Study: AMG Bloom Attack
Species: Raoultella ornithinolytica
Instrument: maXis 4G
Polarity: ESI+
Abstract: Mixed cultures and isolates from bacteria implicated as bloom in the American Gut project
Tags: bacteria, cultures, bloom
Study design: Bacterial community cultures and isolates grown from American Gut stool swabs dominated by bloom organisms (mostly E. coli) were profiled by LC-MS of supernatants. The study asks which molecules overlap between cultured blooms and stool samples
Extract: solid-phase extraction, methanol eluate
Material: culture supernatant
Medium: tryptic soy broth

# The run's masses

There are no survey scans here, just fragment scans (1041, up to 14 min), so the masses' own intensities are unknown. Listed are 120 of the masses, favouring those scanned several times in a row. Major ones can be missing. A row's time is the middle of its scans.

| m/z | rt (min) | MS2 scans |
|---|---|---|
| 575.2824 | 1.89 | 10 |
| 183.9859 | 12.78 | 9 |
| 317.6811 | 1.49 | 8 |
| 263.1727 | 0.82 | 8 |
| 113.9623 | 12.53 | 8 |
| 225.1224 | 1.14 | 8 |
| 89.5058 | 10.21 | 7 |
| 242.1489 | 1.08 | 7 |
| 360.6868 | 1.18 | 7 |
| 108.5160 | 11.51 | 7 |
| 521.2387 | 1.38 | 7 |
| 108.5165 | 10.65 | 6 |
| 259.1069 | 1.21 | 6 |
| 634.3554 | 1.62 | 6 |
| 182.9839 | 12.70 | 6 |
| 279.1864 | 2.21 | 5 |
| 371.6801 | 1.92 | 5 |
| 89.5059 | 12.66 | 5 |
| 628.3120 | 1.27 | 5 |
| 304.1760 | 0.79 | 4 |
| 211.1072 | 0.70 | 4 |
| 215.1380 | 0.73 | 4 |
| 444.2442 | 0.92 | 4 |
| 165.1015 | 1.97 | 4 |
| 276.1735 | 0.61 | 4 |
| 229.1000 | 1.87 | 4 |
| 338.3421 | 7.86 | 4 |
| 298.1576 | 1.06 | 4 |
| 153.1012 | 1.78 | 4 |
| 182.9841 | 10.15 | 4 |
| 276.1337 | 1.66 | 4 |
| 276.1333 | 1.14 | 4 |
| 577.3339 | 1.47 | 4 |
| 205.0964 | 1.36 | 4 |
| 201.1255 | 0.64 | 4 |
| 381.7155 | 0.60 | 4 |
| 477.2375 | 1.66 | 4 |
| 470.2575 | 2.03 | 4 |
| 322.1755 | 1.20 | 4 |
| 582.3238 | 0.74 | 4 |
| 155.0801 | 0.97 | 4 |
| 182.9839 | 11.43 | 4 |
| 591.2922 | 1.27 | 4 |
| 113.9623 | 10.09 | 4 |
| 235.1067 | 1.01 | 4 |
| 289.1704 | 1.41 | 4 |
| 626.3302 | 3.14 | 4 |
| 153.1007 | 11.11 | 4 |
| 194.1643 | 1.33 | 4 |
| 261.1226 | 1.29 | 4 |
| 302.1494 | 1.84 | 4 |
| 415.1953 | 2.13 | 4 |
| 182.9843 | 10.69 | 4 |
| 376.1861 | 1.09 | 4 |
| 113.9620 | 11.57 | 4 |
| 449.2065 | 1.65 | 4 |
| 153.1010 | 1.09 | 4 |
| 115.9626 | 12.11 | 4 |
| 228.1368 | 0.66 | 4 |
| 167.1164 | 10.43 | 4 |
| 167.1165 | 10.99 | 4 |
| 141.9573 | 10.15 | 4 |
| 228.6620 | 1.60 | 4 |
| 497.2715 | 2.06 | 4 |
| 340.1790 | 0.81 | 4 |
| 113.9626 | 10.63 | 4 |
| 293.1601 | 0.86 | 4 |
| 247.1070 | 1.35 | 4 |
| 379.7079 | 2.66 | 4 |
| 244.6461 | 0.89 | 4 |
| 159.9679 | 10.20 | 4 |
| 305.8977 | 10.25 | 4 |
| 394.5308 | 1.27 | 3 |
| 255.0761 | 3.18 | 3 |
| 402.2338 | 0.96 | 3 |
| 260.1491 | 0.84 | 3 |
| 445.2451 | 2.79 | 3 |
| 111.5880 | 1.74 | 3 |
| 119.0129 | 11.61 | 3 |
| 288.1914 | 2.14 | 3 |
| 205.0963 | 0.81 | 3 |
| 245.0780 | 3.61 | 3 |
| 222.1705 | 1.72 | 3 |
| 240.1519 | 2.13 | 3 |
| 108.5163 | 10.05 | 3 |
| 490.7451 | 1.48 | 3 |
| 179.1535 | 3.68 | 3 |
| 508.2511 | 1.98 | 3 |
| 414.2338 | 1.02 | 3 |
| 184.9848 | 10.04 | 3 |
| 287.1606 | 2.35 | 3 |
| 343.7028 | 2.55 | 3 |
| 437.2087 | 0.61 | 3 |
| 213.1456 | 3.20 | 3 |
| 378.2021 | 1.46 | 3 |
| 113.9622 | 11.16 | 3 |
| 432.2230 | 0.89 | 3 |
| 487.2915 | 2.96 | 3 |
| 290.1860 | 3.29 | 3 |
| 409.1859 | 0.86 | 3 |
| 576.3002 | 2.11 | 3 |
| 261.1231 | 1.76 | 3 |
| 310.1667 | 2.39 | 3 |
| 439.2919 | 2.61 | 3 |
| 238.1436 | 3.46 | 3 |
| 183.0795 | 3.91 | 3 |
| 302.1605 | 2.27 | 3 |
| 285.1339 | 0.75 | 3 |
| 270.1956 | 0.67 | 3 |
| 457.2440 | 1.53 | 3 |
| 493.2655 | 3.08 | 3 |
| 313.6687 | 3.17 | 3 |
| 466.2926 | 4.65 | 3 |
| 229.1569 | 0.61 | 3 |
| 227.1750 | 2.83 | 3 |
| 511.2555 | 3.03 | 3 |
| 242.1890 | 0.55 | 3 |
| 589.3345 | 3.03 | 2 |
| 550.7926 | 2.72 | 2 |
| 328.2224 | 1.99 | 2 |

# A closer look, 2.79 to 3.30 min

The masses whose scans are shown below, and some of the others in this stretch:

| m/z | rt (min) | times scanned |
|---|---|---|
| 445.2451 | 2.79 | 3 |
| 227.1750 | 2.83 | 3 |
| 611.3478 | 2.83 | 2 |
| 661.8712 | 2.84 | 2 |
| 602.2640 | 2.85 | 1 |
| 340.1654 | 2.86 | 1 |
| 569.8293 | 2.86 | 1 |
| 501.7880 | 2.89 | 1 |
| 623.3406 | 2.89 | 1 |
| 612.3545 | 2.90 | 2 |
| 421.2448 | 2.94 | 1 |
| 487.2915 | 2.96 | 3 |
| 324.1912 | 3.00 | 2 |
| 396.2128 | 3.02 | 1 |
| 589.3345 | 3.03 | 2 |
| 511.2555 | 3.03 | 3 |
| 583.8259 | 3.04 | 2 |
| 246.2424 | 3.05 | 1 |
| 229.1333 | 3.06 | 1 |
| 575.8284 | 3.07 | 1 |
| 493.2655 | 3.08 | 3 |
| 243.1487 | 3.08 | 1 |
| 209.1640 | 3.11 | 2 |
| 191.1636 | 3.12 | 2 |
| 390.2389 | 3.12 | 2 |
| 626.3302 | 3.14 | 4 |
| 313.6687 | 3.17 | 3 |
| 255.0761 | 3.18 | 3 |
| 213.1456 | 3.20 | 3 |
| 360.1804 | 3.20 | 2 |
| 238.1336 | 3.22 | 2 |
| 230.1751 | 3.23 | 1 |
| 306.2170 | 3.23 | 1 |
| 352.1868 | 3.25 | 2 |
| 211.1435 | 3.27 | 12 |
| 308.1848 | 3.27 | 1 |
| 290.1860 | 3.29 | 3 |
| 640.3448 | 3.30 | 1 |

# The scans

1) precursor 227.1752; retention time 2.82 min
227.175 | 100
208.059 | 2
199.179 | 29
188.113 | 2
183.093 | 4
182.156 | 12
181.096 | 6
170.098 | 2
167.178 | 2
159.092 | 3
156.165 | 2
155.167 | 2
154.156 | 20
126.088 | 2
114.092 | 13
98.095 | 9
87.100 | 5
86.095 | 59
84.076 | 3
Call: Ion C12H23N2O2+, likely [M+H]+ of C12H22N2O2; structure open. A better scan would help confirm this. Confidence 0.71.
Peaks: 227.175: precursor | 199.179: C11H23N2O+ | 114.092: C6H12NO+ | 98.095: C6H12N+ | 86.095: C5H12N+
Candidates for C12H22N2O2 [M+H]+, with the chance of each: 0.40 Cyclo(L-leucyl-leucyl), CC(C)CC1NC(=O)C(CC(C)C)NC1=O | 0.09 Cyclo-(Leu-Ile), CCC(C)C1N=C(O)C(CC(C)C)N=C1O | 0.05 cyclo(L-isoleucyl-isoleucyl), CCC(C)C1NC(=O)C(C(C)CC)NC1=O | 0.46 not listed

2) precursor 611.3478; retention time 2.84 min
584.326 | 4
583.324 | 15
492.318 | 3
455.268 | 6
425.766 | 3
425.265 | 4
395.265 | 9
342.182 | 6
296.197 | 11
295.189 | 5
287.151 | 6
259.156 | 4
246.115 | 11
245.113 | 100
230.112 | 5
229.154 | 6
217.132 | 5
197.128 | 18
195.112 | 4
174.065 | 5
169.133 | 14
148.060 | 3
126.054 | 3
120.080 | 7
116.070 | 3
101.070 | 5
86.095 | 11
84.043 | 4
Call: By mass alone: 101.070 C4H9N2O+, 86.095 C5H12N+.

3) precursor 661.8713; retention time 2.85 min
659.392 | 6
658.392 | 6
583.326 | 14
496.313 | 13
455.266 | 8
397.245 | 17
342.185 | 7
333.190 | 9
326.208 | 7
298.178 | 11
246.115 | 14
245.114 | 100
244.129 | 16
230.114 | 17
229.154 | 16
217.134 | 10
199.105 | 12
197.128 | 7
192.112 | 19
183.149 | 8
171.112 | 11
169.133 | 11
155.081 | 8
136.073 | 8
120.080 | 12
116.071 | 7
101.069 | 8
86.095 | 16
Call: By mass alone: 116.071 C5H10NO2+, 86.095 C5H12N+.

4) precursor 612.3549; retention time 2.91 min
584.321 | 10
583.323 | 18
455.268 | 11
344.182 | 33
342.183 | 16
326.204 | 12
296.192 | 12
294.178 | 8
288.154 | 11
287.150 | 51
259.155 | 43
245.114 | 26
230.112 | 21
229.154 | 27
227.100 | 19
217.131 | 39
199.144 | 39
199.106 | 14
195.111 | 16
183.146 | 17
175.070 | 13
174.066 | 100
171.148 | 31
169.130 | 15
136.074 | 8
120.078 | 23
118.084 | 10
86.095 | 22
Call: Neutral losses: C2H4 to 584.321. By mass alone: 118.084 C5H12NO2+, 86.095 C5H12N+.

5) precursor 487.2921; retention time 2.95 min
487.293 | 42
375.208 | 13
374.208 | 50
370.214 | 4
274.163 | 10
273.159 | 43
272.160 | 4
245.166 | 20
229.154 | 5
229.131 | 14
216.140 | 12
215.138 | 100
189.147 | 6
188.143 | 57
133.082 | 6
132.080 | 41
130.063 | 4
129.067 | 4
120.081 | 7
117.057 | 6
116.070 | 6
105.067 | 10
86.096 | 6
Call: Ion C26H39N4O5+, likely [M+H]+ of C26H38N4O5; structure open. Confidence 0.76.
Peaks: 487.293: precursor | 370.214: C21H28N3O3+ | 273.159: C16H21N2O2+ | 272.160: C12H22N3O4+ | 245.166: C15H21N2O+ | 229.154: C11H21N2O3+ | 215.138: C10H19N2O3+ | 188.143: C13H18N+ | 132.080: C9H10N+ | 129.067: C5H9N2O2+ | 120.081: C8H10N+ | 116.070: C5H10NO2+ | 86.096: C5H12N+

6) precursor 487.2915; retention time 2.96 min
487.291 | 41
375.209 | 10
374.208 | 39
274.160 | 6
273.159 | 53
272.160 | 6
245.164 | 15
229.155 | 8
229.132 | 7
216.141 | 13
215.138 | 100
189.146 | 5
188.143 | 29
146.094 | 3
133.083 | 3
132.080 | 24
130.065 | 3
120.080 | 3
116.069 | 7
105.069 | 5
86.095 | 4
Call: Ion C26H39N4O5+, likely [M+H]+ of C26H38N4O5; structure open. Confidence 0.76.
Peaks: 487.291: precursor | 273.159: C16H21N2O2+ | 272.160: C12H22N3O4+ | 245.164: C15H21N2O+ | 229.155: C11H21N2O3+ | 229.132: C14H17N2O+ | 215.138: C10H19N2O3+ | 188.143: C13H18N+ | 132.080: C9H10N+ | 105.069: C8H9+ | 86.095: C5H12N+

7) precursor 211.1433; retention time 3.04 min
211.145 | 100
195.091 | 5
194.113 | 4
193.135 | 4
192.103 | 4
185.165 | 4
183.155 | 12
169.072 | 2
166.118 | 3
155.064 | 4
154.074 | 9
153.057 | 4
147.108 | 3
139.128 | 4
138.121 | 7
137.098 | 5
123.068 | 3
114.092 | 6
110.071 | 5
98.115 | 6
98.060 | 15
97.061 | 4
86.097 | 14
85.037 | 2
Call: Tentative composition C11H19N2O2+.

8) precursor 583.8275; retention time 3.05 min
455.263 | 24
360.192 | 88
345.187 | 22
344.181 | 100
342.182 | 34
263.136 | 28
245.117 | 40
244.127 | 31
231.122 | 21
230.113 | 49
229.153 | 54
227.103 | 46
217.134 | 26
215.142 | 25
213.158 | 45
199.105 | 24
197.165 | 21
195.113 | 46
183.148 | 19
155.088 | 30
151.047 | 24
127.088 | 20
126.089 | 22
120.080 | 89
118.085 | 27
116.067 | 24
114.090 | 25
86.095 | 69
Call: By mass alone: 118.085 C5H12NO2+, 86.095 C5H12N+.

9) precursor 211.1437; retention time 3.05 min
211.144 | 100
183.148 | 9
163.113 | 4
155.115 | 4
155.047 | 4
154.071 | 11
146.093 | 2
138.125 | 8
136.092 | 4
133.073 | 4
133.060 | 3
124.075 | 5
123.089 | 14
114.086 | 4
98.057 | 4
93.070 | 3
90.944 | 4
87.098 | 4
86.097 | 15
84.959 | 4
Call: Tentative composition C11H19N2O2+.

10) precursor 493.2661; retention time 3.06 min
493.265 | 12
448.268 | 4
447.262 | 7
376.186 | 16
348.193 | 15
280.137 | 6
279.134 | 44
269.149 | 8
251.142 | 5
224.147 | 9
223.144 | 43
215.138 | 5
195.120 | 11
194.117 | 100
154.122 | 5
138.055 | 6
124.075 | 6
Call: Ion C24H37N4O7+, likely [M+H]+ of C24H36N4O7; structure open. Confidence 0.87.
Peaks: 493.265: precursor | 447.262: C23H35N4O5+ | 376.186: C19H26N3O5+ | 279.134: C14H19N2O4+ | 269.149: C13H21N2O4+ | 251.142: C18H19O+ | 223.144: C12H19N2O2+ | 215.138: C10H19N2O3+ | 194.117: C11H16NO2+ | 154.122: C9H16NO+ | 138.055: C7H8NO2+ | 124.075: C7H10NO+

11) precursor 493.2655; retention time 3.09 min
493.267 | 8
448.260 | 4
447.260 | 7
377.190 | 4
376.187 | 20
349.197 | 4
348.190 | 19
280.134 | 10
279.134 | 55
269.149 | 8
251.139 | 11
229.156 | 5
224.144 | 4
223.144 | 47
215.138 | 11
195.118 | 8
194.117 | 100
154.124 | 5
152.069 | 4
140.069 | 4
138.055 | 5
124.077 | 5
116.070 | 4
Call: Ion C24H37N4O7+, likely [M+H]+ of C24H36N4O7; structure open. Confidence 0.87.
Peaks: 493.267: precursor | 447.260: C23H35N4O5+ | 376.187: C19H26N3O5+ | 348.190: C18H26N3O4+ | 279.134: C14H19N2O4+ | 269.149: C13H21N2O4+ | 251.139: C13H19N2O3+ | 224.144: C16H18N+ | 223.144: C12H19N2O2+ | 215.138: C10H19N2O3+ | 194.117: C11H16NO2+ | 154.124: C9H16NO+ | 138.055: C7H8NO2+ | 124.077: C7H10NO+ | 116.070: C5H10NO2+

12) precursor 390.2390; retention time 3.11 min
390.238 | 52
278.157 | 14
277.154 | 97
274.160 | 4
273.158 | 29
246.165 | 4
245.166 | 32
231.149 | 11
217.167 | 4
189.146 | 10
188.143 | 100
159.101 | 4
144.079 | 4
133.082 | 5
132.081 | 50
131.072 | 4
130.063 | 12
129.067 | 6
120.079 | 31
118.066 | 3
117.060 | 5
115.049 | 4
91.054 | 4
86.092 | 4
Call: Tentative composition C21H32N3O4+. Confidence 0.78.
Peaks: 390.238: precursor | 277.154: C15H21N2O3+ | 273.158: C16H21N2O2+ | 245.166: C15H21N2O+ | 231.149: C14H19N2O+ | 188.143: C13H18N+ | 132.081: C9H10N+ | 129.067: C5H9N2O2+ | 91.054: C7H7+

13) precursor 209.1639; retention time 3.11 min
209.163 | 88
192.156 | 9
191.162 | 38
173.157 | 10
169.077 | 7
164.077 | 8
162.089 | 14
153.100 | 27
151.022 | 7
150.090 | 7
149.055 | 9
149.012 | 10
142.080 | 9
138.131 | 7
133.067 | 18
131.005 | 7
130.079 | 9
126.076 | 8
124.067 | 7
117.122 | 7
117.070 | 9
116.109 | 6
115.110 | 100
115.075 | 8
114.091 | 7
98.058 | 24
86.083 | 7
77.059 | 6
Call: Ion C12H21N2O+, likely [M+H]+ of C12H20N2O; structure open. A better scan would help confirm this. Confidence 0.81.
Peaks: 209.163: precursor | 150.090: C9H12NO+ | 117.070: C9H9+ | 115.110: C7H15O+ | 114.091: C6H12NO+ | 98.058: C5H8NO+
Candidates for C12H20N2O [M+H]+, with the chance of each: 0.08 Cc1cc(N(C)CC(C)C)c(CO)cn1 | 0.03 [4-[butyl(methyl)amino]-6-methyl-3-pyridinyl]methanol, CCCCN(C)c1cc(C)ncc1CO | 0.89 not listed

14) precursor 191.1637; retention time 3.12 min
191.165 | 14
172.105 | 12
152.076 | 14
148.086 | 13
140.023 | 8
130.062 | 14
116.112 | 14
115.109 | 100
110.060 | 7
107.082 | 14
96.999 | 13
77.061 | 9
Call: The ion is C10H23O3+. A better scan would help confirm this. Much of the strong signal is not assigned to this ion.

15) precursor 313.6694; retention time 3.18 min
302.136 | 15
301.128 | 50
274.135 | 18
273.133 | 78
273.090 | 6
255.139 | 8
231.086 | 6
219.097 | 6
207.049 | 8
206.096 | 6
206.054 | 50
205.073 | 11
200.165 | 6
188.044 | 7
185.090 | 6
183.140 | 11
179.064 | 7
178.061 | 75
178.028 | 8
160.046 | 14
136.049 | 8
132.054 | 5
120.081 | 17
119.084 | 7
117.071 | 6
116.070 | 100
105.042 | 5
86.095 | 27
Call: By mass alone: 86.095 C5H12N+.

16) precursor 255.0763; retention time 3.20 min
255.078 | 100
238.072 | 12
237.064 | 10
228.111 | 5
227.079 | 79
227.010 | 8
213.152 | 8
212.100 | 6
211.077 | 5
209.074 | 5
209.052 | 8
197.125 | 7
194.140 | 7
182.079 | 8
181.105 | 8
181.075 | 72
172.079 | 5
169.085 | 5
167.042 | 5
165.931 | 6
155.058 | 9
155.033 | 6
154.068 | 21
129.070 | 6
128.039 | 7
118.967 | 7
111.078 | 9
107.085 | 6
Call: Ion C14H11N2O3+, likely [M+H]+ of C14H10N2O3; structure open. Confidence 0.84.
Peaks: 255.078: precursor | 237.064: C14H9N2O2+ | 227.079: C13H11N2O2+ | 181.075: C12H9N2+ | 129.070: C10H9+

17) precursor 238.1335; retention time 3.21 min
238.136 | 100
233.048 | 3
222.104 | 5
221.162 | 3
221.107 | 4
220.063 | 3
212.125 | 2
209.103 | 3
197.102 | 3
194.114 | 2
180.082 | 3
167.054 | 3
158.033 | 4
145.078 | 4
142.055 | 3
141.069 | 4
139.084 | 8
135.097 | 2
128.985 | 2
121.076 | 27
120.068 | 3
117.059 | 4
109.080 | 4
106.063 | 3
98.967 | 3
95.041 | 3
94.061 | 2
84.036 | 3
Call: Neutral losses: NH3 to 221.107. Candidate ion formulas, none certain: C15H16N3+, score 0.74. The first would be C15H15N3 as [M+H]+. Assuming C15H16N3+: peaks explained: 222.104 C14H12N3+, 221.107 C15H13N2+, 180.082 C13H10N+, 141.069 C11H9+, 121.076 C7H9N2+.

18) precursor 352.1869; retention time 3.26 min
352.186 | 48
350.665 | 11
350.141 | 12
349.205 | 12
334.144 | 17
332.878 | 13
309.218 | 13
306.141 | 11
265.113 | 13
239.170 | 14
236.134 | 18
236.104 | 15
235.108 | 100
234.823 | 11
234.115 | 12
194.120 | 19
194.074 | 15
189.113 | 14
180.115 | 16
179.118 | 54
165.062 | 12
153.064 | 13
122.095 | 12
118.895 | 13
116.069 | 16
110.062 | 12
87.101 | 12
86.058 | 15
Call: By mass alone: 116.069 C5H10NO2+, 86.058 C4H8NO+.

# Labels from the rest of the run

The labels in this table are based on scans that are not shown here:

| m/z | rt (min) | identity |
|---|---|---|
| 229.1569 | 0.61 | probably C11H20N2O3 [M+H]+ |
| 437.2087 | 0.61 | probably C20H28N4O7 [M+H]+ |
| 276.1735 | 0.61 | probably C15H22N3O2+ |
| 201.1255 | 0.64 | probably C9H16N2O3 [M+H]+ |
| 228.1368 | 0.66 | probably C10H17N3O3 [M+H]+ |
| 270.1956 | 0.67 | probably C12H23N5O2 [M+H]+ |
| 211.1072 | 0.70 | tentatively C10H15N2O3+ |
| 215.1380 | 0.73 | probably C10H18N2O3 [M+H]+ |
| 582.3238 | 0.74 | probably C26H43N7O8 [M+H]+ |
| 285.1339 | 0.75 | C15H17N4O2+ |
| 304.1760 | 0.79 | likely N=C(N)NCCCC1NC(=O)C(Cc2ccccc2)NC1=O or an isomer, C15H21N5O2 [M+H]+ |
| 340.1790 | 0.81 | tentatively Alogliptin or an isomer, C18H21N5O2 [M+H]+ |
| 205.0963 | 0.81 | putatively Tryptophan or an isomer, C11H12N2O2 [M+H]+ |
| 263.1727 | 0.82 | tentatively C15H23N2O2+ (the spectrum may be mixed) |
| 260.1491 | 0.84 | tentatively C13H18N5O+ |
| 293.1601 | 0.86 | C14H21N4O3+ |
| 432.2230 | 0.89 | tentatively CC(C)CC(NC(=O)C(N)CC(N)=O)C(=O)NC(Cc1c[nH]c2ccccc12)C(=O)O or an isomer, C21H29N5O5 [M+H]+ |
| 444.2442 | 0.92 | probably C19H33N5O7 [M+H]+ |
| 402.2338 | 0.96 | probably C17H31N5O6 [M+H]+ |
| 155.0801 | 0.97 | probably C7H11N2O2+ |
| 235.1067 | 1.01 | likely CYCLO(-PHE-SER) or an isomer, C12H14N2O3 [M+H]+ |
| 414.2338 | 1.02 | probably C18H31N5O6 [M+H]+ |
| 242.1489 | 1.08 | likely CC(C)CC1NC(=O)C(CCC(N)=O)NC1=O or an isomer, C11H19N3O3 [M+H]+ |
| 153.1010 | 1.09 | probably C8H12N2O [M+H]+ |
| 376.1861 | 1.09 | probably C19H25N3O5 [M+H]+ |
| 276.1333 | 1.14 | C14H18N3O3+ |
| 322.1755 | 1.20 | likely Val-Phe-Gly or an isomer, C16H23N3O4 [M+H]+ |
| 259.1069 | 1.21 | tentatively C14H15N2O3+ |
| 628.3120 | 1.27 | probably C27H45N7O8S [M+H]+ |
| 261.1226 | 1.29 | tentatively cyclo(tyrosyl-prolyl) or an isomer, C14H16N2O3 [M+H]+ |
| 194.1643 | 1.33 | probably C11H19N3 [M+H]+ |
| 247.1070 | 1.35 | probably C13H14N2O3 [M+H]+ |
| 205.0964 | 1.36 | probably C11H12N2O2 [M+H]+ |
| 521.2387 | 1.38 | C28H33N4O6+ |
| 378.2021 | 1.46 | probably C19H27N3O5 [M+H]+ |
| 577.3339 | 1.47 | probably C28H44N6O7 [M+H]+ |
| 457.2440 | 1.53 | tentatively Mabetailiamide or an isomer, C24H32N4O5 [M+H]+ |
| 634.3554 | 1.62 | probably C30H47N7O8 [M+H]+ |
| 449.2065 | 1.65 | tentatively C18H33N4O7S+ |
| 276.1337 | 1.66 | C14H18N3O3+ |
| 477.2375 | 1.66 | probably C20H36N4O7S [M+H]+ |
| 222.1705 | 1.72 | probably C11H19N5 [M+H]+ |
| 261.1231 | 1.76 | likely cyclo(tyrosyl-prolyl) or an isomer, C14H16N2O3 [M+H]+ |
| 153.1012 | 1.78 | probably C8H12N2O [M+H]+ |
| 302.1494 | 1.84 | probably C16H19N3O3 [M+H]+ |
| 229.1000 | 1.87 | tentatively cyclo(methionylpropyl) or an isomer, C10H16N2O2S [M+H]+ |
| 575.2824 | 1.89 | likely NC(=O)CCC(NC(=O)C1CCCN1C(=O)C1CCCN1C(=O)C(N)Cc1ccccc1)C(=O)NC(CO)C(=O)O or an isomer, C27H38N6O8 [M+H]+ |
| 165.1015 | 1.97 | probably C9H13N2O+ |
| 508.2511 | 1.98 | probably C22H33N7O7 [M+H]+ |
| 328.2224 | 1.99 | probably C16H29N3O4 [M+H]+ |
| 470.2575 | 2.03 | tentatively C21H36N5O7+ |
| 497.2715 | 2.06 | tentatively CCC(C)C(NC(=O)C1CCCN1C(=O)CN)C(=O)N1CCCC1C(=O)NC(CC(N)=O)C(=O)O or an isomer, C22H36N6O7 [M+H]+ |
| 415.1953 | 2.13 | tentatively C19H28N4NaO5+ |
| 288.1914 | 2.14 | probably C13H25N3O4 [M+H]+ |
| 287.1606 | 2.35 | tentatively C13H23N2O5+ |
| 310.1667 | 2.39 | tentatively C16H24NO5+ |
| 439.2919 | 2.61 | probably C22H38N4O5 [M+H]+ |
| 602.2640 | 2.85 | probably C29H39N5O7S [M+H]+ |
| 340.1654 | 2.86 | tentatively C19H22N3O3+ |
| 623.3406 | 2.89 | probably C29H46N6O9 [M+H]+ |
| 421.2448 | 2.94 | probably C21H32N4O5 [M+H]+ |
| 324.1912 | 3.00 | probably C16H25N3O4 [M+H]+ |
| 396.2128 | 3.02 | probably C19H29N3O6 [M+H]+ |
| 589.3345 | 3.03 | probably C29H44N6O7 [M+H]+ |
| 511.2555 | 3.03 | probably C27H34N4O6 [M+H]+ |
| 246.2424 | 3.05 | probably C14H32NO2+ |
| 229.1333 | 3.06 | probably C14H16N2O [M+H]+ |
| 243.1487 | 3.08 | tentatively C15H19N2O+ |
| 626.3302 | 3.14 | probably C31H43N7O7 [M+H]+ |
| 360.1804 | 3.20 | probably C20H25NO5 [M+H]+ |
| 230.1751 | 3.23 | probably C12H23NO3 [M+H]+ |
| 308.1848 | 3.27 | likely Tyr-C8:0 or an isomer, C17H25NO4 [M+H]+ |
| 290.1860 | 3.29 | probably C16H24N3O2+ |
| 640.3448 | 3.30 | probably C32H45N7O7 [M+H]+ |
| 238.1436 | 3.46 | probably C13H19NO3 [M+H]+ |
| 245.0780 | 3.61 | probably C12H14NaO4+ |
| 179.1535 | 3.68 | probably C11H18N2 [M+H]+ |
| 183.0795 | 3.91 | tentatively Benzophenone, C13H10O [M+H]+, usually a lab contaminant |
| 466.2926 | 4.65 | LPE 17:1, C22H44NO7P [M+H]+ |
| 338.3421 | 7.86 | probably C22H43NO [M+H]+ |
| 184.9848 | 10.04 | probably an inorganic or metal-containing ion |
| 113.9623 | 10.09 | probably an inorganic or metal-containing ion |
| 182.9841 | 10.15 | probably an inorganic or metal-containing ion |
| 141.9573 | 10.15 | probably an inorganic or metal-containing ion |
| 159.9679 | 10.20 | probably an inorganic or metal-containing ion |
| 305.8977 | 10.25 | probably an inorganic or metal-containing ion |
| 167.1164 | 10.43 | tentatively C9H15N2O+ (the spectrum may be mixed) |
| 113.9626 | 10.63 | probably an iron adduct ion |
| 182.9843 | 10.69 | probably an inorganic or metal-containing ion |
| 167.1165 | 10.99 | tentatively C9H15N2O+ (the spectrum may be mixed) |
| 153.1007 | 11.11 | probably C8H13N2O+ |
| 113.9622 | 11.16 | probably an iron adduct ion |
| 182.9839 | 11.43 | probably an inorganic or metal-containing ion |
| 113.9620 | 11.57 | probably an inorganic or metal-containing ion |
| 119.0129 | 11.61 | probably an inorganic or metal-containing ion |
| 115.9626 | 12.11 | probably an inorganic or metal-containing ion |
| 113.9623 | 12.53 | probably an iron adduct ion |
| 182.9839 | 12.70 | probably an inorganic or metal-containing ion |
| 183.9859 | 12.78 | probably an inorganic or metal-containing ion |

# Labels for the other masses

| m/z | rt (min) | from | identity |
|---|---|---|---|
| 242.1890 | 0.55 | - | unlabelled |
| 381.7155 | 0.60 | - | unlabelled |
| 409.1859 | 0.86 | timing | probably [2M+H]+ of the molecule that gives 205.0963 (putatively Tryptophan or an isomer) |
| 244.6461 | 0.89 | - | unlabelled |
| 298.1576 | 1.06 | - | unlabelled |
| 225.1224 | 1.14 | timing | probably [M+H-NH3]+ of the molecule that gives 242.1489 (likely CC(C)CC1NC(=O)C(CCC(N)=O)NC1=O or an isomer) |
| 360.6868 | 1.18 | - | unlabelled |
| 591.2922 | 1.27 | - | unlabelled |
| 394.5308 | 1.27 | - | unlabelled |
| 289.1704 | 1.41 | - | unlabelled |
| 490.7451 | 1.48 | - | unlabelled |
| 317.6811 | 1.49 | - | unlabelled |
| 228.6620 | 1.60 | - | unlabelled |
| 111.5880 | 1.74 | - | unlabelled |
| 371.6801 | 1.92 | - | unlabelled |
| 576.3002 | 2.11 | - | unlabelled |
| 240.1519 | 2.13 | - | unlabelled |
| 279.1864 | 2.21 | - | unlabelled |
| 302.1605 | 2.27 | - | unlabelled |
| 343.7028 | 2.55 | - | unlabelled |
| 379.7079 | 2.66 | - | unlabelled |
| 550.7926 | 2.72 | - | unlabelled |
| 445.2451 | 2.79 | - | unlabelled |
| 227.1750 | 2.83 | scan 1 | probably C12H22N2O2 [M+H]+ |
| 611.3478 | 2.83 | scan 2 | unlabelled |
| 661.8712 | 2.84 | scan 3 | unlabelled |
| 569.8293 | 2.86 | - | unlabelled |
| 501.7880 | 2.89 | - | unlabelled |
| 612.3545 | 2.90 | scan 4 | unlabelled |
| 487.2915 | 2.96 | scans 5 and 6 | probably C26H38N4O5 [M+H]+ |
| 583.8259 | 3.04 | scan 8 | unlabelled |
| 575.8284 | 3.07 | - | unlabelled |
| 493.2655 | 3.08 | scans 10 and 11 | probably C24H36N4O7 [M+H]+ |
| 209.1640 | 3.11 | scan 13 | probably C12H20N2O [M+H]+ |
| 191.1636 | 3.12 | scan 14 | probably C10H23O3+ (the spectrum may be mixed) |
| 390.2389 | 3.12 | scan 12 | tentatively C21H32N3O4+ |
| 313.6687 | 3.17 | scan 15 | unlabelled |
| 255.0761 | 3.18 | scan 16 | probably C14H10N2O3 [M+H]+ |
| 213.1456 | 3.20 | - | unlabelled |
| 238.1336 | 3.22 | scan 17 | unlabelled |
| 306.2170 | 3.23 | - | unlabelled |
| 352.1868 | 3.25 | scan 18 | unlabelled |
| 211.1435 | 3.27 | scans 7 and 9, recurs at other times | tentatively C11H19N2O2+ (perhaps background, or a peak's tail) |
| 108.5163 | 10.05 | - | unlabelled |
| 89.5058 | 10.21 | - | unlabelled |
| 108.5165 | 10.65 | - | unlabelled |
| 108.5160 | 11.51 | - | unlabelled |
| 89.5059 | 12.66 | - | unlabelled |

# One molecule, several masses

- At 0.81 min, 2 masses probably come from one molecule, putatively Tryptophan or an isomer (C11H12N2O2): 205.0963 [M+H]+ and 409.1859 [2M+H]+.
- At 1.08 min, 2 masses probably come from one molecule, likely CC(C)CC1NC(=O)C(CCC(N)=O)NC1=O or an isomer (C11H19N3O3): 242.1489 [M+H]+ and 225.1224 [M+H-NH3]+.